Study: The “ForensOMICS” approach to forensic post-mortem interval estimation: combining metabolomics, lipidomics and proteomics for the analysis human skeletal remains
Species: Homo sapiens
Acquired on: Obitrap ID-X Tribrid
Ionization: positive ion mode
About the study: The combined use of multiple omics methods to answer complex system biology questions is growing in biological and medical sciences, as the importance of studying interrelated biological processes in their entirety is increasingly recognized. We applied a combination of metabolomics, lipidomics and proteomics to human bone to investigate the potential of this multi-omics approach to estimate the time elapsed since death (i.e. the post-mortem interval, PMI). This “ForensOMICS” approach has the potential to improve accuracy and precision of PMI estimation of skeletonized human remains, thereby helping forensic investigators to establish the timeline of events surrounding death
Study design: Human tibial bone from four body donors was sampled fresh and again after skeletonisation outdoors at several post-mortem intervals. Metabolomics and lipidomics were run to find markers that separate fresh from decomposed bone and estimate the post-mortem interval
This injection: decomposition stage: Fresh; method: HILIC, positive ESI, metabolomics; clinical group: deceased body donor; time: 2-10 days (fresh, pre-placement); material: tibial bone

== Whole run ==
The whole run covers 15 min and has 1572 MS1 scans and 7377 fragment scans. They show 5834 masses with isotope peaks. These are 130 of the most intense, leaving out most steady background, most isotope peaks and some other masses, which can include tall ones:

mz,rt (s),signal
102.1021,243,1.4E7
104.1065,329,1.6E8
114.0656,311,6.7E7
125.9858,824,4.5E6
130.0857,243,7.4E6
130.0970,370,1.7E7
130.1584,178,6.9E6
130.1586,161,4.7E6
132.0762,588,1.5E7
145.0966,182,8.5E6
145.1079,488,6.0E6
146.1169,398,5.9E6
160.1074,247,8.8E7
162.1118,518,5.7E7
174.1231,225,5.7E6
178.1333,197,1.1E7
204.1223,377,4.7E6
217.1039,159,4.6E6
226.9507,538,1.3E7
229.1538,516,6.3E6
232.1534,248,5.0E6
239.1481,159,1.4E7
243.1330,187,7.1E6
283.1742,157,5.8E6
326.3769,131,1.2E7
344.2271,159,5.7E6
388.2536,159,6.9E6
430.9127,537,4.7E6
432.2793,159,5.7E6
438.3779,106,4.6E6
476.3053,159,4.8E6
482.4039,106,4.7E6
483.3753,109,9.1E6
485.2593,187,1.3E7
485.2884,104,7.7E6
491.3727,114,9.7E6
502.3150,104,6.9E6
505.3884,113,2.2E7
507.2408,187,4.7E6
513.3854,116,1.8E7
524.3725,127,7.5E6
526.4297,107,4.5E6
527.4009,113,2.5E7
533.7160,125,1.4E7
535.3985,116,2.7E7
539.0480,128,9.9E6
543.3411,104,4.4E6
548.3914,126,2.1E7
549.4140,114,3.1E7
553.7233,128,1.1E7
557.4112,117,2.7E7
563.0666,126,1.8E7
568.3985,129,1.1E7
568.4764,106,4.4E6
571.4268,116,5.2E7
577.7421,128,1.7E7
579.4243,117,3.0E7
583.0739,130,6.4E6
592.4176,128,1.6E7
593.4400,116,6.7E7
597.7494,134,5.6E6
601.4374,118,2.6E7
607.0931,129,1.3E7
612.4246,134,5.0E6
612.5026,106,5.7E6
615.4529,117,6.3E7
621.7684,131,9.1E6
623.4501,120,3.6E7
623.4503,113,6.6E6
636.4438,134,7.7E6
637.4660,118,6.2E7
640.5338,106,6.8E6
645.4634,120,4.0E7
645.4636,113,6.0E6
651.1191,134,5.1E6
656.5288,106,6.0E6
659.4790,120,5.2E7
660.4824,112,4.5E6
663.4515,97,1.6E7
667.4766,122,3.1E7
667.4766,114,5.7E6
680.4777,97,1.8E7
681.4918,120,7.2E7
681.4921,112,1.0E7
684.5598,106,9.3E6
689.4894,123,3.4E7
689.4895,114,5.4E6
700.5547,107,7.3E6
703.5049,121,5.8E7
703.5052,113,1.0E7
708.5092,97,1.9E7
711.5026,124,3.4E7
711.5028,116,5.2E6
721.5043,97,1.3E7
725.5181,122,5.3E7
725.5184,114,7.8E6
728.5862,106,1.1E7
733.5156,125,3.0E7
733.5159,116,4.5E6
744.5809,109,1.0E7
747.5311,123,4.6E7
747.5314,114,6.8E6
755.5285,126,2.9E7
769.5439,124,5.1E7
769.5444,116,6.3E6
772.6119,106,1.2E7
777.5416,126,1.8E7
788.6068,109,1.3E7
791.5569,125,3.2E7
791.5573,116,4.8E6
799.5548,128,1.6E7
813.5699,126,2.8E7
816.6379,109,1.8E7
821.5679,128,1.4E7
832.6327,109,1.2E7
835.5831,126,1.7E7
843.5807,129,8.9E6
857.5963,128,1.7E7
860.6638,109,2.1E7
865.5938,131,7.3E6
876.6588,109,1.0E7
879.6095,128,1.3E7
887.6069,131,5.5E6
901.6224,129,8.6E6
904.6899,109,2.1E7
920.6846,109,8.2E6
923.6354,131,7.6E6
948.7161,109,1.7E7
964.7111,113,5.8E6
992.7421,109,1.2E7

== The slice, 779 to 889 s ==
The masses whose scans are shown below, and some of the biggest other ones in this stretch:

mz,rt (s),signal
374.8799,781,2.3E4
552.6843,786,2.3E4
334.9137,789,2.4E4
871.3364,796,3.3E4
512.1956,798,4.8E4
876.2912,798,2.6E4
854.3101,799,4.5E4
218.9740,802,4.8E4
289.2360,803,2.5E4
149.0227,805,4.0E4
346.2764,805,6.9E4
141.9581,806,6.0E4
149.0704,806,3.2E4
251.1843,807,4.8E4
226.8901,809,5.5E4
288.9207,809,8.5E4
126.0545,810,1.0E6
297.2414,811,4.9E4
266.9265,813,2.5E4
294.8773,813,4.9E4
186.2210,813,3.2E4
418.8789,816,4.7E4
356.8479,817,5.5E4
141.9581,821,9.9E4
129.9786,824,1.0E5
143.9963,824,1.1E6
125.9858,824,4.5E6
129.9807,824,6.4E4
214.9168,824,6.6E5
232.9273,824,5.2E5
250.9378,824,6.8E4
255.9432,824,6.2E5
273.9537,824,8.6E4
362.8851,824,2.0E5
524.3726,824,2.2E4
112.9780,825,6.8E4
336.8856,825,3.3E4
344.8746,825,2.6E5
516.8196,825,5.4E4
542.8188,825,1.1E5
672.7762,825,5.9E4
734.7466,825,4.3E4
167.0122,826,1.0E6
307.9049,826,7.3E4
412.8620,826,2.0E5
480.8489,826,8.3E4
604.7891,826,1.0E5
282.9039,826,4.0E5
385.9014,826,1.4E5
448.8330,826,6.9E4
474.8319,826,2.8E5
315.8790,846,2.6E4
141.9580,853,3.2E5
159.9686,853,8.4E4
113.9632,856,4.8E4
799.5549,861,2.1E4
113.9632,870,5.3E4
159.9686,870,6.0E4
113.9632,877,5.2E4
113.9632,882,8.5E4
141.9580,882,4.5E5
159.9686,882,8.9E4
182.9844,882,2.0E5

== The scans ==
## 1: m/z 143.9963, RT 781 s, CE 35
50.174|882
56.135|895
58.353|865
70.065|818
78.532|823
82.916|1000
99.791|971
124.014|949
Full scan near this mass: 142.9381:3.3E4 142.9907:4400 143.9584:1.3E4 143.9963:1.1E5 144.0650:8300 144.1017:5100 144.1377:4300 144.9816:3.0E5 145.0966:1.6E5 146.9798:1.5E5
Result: Reads as inorganic or metal-containing ion. This scan alone may not settle the call. Confidence 0.78.

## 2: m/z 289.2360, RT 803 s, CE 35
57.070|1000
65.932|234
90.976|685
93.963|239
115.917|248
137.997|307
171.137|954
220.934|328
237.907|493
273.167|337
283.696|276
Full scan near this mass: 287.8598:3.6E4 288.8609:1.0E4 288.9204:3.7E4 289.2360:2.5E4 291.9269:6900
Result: Ion formula C16H33O4+; adduct and structure open. This scan alone may not settle the call. Much of the strong signal is not assigned to this ion. The spectrum may be mixed.

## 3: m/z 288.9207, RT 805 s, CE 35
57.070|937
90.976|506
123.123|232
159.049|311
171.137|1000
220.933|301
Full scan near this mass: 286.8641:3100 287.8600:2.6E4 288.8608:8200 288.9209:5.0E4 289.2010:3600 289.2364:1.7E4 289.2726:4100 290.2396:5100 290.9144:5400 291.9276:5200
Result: Unknown.

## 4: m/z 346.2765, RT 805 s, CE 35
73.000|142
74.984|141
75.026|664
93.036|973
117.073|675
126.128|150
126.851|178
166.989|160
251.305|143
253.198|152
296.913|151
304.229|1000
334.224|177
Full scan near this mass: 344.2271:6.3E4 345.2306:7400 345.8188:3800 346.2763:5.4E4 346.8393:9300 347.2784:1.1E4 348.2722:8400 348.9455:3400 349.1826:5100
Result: Neutral losses: C3H6 to 304.229. Candidate ion formulas, none certain: C19H40NO2S+ 0.25.

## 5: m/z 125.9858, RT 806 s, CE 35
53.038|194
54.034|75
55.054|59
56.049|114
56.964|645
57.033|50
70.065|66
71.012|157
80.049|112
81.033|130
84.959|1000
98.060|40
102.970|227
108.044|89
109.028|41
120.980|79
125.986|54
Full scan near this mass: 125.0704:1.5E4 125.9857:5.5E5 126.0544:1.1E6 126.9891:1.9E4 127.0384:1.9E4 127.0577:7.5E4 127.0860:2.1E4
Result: Probably not a sample metabolite as such: calcium adduct ion, CaC3H4NO2+. Confidence 0.65. The spectrum may be mixed.

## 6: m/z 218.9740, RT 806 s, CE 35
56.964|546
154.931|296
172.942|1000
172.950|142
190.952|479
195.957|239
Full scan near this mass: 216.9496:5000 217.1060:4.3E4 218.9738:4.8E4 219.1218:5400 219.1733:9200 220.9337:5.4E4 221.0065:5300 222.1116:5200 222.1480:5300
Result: Reads as inorganic or metal-containing ion. Confidence 0.80.

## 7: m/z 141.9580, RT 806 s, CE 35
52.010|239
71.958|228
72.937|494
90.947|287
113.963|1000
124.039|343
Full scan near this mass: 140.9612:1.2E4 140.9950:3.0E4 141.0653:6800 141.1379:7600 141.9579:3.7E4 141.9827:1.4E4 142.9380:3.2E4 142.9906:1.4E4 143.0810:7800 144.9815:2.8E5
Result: Reads as inorganic or metal-containing ion. Confidence 0.65.

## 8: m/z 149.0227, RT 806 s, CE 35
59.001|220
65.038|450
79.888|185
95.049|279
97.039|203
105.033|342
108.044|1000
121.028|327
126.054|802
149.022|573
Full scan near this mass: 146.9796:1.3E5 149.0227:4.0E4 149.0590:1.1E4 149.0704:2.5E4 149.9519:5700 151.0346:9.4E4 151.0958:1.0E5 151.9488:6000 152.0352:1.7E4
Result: Neutral losses: CO to 121.028, CO2 to 105.033. Assigned ions: 121.028 C7H5O2+, 105.033 C7H5O+, 65.038 C5H5+. Ion formula C8H5O3+; adduct and structure open. Much of the strong signal is not assigned to this ion.

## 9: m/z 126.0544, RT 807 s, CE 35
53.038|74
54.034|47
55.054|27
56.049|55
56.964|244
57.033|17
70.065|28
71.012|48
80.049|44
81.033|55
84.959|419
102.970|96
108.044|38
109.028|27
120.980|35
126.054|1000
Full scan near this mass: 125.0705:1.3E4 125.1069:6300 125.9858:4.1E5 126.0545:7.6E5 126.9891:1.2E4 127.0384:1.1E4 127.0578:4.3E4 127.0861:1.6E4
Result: Neutral losses: CH3NO to 81.033, CH2O2 to 80.049. Peaks explained: 56.049 C3H6N+, 53.038 C4H5+. Likely formula C6H7NO2 ([M+H]+, ion C6H8NO2+).

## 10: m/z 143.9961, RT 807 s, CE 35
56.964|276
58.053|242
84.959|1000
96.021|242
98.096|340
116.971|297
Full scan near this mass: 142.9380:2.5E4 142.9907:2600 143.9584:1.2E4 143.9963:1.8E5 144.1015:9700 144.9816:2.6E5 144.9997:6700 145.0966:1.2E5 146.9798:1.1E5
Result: Reads as inorganic or metal-containing ion. This scan alone may not settle the call. Confidence 0.78.

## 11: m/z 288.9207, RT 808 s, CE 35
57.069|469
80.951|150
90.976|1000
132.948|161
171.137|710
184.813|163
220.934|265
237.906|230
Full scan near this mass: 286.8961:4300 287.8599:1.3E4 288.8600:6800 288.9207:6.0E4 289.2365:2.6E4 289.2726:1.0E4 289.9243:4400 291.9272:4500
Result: No annotation.

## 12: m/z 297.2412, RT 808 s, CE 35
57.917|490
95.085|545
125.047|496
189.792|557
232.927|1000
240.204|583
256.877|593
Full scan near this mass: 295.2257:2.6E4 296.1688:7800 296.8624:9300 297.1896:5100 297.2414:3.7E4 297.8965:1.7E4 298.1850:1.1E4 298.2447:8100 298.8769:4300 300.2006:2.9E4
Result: Best ion formula, uncertain: C18H33O3+. This scan alone may not settle the call. Much of the strong signal is not assigned to this ion.

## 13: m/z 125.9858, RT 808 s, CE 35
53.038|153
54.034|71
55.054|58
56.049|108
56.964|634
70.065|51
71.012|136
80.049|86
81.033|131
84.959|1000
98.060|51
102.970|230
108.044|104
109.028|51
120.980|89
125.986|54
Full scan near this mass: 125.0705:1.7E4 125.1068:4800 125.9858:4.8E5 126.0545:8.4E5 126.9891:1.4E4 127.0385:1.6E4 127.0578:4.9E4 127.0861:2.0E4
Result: Probably not a sample metabolite as such: calcium adduct ion, CaC3H4NO2+. Confidence 0.65. The spectrum may be mixed.

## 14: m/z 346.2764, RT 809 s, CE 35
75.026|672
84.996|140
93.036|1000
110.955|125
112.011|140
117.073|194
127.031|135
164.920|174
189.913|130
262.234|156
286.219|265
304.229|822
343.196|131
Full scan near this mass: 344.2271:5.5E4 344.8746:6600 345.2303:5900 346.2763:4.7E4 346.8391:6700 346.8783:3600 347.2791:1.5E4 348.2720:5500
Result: Neutral losses: C3H6 to 304.229. Candidate ion formulas, none certain: C19H40NO2S+ 0.27.

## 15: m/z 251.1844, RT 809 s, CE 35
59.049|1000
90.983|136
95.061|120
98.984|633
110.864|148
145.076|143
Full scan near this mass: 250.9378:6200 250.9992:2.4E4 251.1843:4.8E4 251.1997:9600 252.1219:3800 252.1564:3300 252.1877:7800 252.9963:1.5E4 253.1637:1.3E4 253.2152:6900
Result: Ion formula C12H27O5+; adduct and structure open. This scan alone may not settle the call. Much of the strong signal is not assigned to this ion.

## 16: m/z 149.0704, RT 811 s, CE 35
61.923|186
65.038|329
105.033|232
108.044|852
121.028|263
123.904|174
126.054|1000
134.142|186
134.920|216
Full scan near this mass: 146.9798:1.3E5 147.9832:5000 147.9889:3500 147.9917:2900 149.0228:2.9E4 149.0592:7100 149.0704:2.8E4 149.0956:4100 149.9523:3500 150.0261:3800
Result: Fragments: 108.044 C6H6NO+, 105.033 C7H5O+, 65.038 C5H5+. Best ion formula, uncertain: C8H9N2O+. Much of the strong signal is not assigned to this ion. The spectrum may be mixed.

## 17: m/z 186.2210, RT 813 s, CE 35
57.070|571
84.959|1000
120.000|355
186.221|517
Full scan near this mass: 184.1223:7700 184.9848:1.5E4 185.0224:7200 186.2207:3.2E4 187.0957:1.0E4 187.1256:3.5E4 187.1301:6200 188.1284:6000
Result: Ion formula C12H28N+; adduct and structure open. Much of the strong signal is not assigned to this ion.

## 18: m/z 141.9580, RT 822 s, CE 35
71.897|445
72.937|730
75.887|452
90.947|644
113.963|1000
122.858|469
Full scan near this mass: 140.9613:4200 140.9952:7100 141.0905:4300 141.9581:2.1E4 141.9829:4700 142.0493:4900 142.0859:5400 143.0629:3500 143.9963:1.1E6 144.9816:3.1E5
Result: Reads as inorganic or metal-containing ion. Confidence 0.65.

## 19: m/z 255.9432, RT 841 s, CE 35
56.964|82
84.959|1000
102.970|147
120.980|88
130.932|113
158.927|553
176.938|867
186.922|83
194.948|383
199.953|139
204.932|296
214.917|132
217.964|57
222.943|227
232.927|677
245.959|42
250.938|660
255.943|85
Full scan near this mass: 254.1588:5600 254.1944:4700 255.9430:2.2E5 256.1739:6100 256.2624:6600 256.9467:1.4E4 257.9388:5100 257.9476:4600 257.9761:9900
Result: Reads as inorganic or metal-containing ion. Confidence 0.80.

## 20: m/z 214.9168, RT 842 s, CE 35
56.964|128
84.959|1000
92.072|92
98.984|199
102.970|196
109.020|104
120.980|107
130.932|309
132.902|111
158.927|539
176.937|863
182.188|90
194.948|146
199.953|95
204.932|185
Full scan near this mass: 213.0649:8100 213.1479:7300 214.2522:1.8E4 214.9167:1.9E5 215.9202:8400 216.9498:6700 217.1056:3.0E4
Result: Reads as inorganic or metal-containing ion. Confidence 0.80.

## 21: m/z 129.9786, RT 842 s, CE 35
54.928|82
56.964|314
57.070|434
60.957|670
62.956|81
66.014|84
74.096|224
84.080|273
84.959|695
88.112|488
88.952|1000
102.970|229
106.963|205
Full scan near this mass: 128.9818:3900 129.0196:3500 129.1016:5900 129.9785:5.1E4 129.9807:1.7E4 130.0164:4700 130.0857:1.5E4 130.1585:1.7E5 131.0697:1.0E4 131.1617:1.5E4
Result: Reads as inorganic or metal-containing ion. Confidence 0.80. The spectrum may be mixed.

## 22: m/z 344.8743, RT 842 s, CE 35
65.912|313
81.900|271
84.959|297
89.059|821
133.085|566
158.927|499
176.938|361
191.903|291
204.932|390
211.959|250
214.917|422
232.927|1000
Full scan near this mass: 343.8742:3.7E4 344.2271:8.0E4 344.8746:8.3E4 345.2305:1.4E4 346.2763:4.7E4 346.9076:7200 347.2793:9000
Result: Reads as inorganic or metal-containing ion. Confidence 0.80. The spectrum may be mixed.

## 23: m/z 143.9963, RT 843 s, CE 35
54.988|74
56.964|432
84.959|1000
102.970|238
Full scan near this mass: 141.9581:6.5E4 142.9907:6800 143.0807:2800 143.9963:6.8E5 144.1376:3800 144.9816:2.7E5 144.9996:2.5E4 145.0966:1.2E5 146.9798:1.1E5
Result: Reads as inorganic or metal-containing ion. Confidence 0.80.

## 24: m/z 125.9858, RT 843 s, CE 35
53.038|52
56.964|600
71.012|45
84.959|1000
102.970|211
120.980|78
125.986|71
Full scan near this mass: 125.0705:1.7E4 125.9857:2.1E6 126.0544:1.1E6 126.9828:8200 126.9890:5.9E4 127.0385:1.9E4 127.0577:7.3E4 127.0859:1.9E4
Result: Probably not a sample metabolite as such: calcium adduct ion, CaC3H4NO2+. Confidence 0.65.

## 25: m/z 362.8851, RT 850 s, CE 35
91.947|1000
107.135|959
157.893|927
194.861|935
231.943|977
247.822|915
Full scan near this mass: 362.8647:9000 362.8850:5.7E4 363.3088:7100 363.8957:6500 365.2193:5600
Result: Reads as inorganic or metal-containing ion. Confidence 0.65.

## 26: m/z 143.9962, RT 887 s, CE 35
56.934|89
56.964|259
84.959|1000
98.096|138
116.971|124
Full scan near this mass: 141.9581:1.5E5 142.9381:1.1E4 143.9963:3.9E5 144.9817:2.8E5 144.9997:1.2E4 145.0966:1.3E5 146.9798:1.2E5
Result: Reads as inorganic or metal-containing ion. Confidence 0.65.

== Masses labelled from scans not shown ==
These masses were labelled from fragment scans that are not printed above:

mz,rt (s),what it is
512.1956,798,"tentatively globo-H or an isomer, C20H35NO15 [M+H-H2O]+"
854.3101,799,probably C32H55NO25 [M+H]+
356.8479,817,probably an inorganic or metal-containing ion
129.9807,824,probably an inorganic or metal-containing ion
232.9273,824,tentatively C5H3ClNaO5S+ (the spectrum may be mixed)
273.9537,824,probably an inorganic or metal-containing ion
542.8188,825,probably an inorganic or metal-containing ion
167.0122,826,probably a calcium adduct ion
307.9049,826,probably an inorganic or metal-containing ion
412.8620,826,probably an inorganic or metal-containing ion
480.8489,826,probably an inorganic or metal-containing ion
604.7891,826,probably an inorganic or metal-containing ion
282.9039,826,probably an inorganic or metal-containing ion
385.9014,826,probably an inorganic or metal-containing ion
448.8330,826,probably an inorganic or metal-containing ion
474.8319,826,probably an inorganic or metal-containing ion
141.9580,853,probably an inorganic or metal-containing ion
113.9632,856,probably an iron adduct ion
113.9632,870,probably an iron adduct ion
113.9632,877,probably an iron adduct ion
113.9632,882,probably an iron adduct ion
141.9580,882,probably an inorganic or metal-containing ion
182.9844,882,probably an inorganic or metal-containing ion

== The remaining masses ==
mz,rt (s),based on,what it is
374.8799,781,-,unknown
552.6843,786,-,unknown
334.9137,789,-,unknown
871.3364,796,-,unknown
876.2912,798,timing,probably [M+Na]+ of the molecule that gives 854.3101 (C32H55NO25)
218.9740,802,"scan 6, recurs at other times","probably an inorganic or metal-containing ion (perhaps background, or a peak's tail)"
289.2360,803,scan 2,probably C16H33O4+ (the spectrum may be mixed)
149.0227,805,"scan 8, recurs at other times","probably C8H5O3+ (the spectrum may be mixed) (perhaps background, or a peak's tail)"
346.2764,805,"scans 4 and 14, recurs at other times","unknown (perhaps background, or a peak's tail)"
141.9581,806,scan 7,probably an inorganic or metal-containing ion
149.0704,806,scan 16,tentatively C8H9N2O+ (the spectrum may be mixed)
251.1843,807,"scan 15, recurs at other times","probably C12H27O5+ (the spectrum may be mixed) (perhaps background, or a peak's tail)"
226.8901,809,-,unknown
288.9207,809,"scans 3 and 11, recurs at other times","unknown (perhaps background, or a peak's tail)"
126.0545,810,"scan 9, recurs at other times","probably C6H7NO2 [M+H]+ (perhaps background, or a peak's tail)"
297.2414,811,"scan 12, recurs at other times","tentatively C18H33O3+ (the spectrum may be mixed) (perhaps background, or a peak's tail)"
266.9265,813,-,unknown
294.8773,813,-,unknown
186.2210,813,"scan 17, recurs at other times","probably C12H28N+ (the spectrum may be mixed) (perhaps background, or a peak's tail)"
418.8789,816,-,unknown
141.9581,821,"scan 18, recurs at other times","probably an inorganic or metal-containing ion (perhaps background, or a peak's tail)"
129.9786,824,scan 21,probably an inorganic or metal-containing ion
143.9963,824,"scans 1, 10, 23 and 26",probably an inorganic or metal-containing ion
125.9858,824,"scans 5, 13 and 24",probably a calcium adduct ion
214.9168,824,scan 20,probably an inorganic or metal-containing ion
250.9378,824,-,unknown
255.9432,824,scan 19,probably an inorganic or metal-containing ion
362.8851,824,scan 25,probably an inorganic or metal-containing ion
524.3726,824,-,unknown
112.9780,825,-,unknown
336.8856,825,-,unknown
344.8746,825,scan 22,probably an inorganic or metal-containing ion
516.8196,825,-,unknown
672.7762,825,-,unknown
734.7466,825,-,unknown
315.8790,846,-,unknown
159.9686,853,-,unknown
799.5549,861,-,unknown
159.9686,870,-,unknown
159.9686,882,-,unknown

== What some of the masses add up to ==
- At 799 s, 2 masses probably come from one molecule, C32H55NO25: 854.3101 [M+H]+ and 876.2912 [M+Na]+.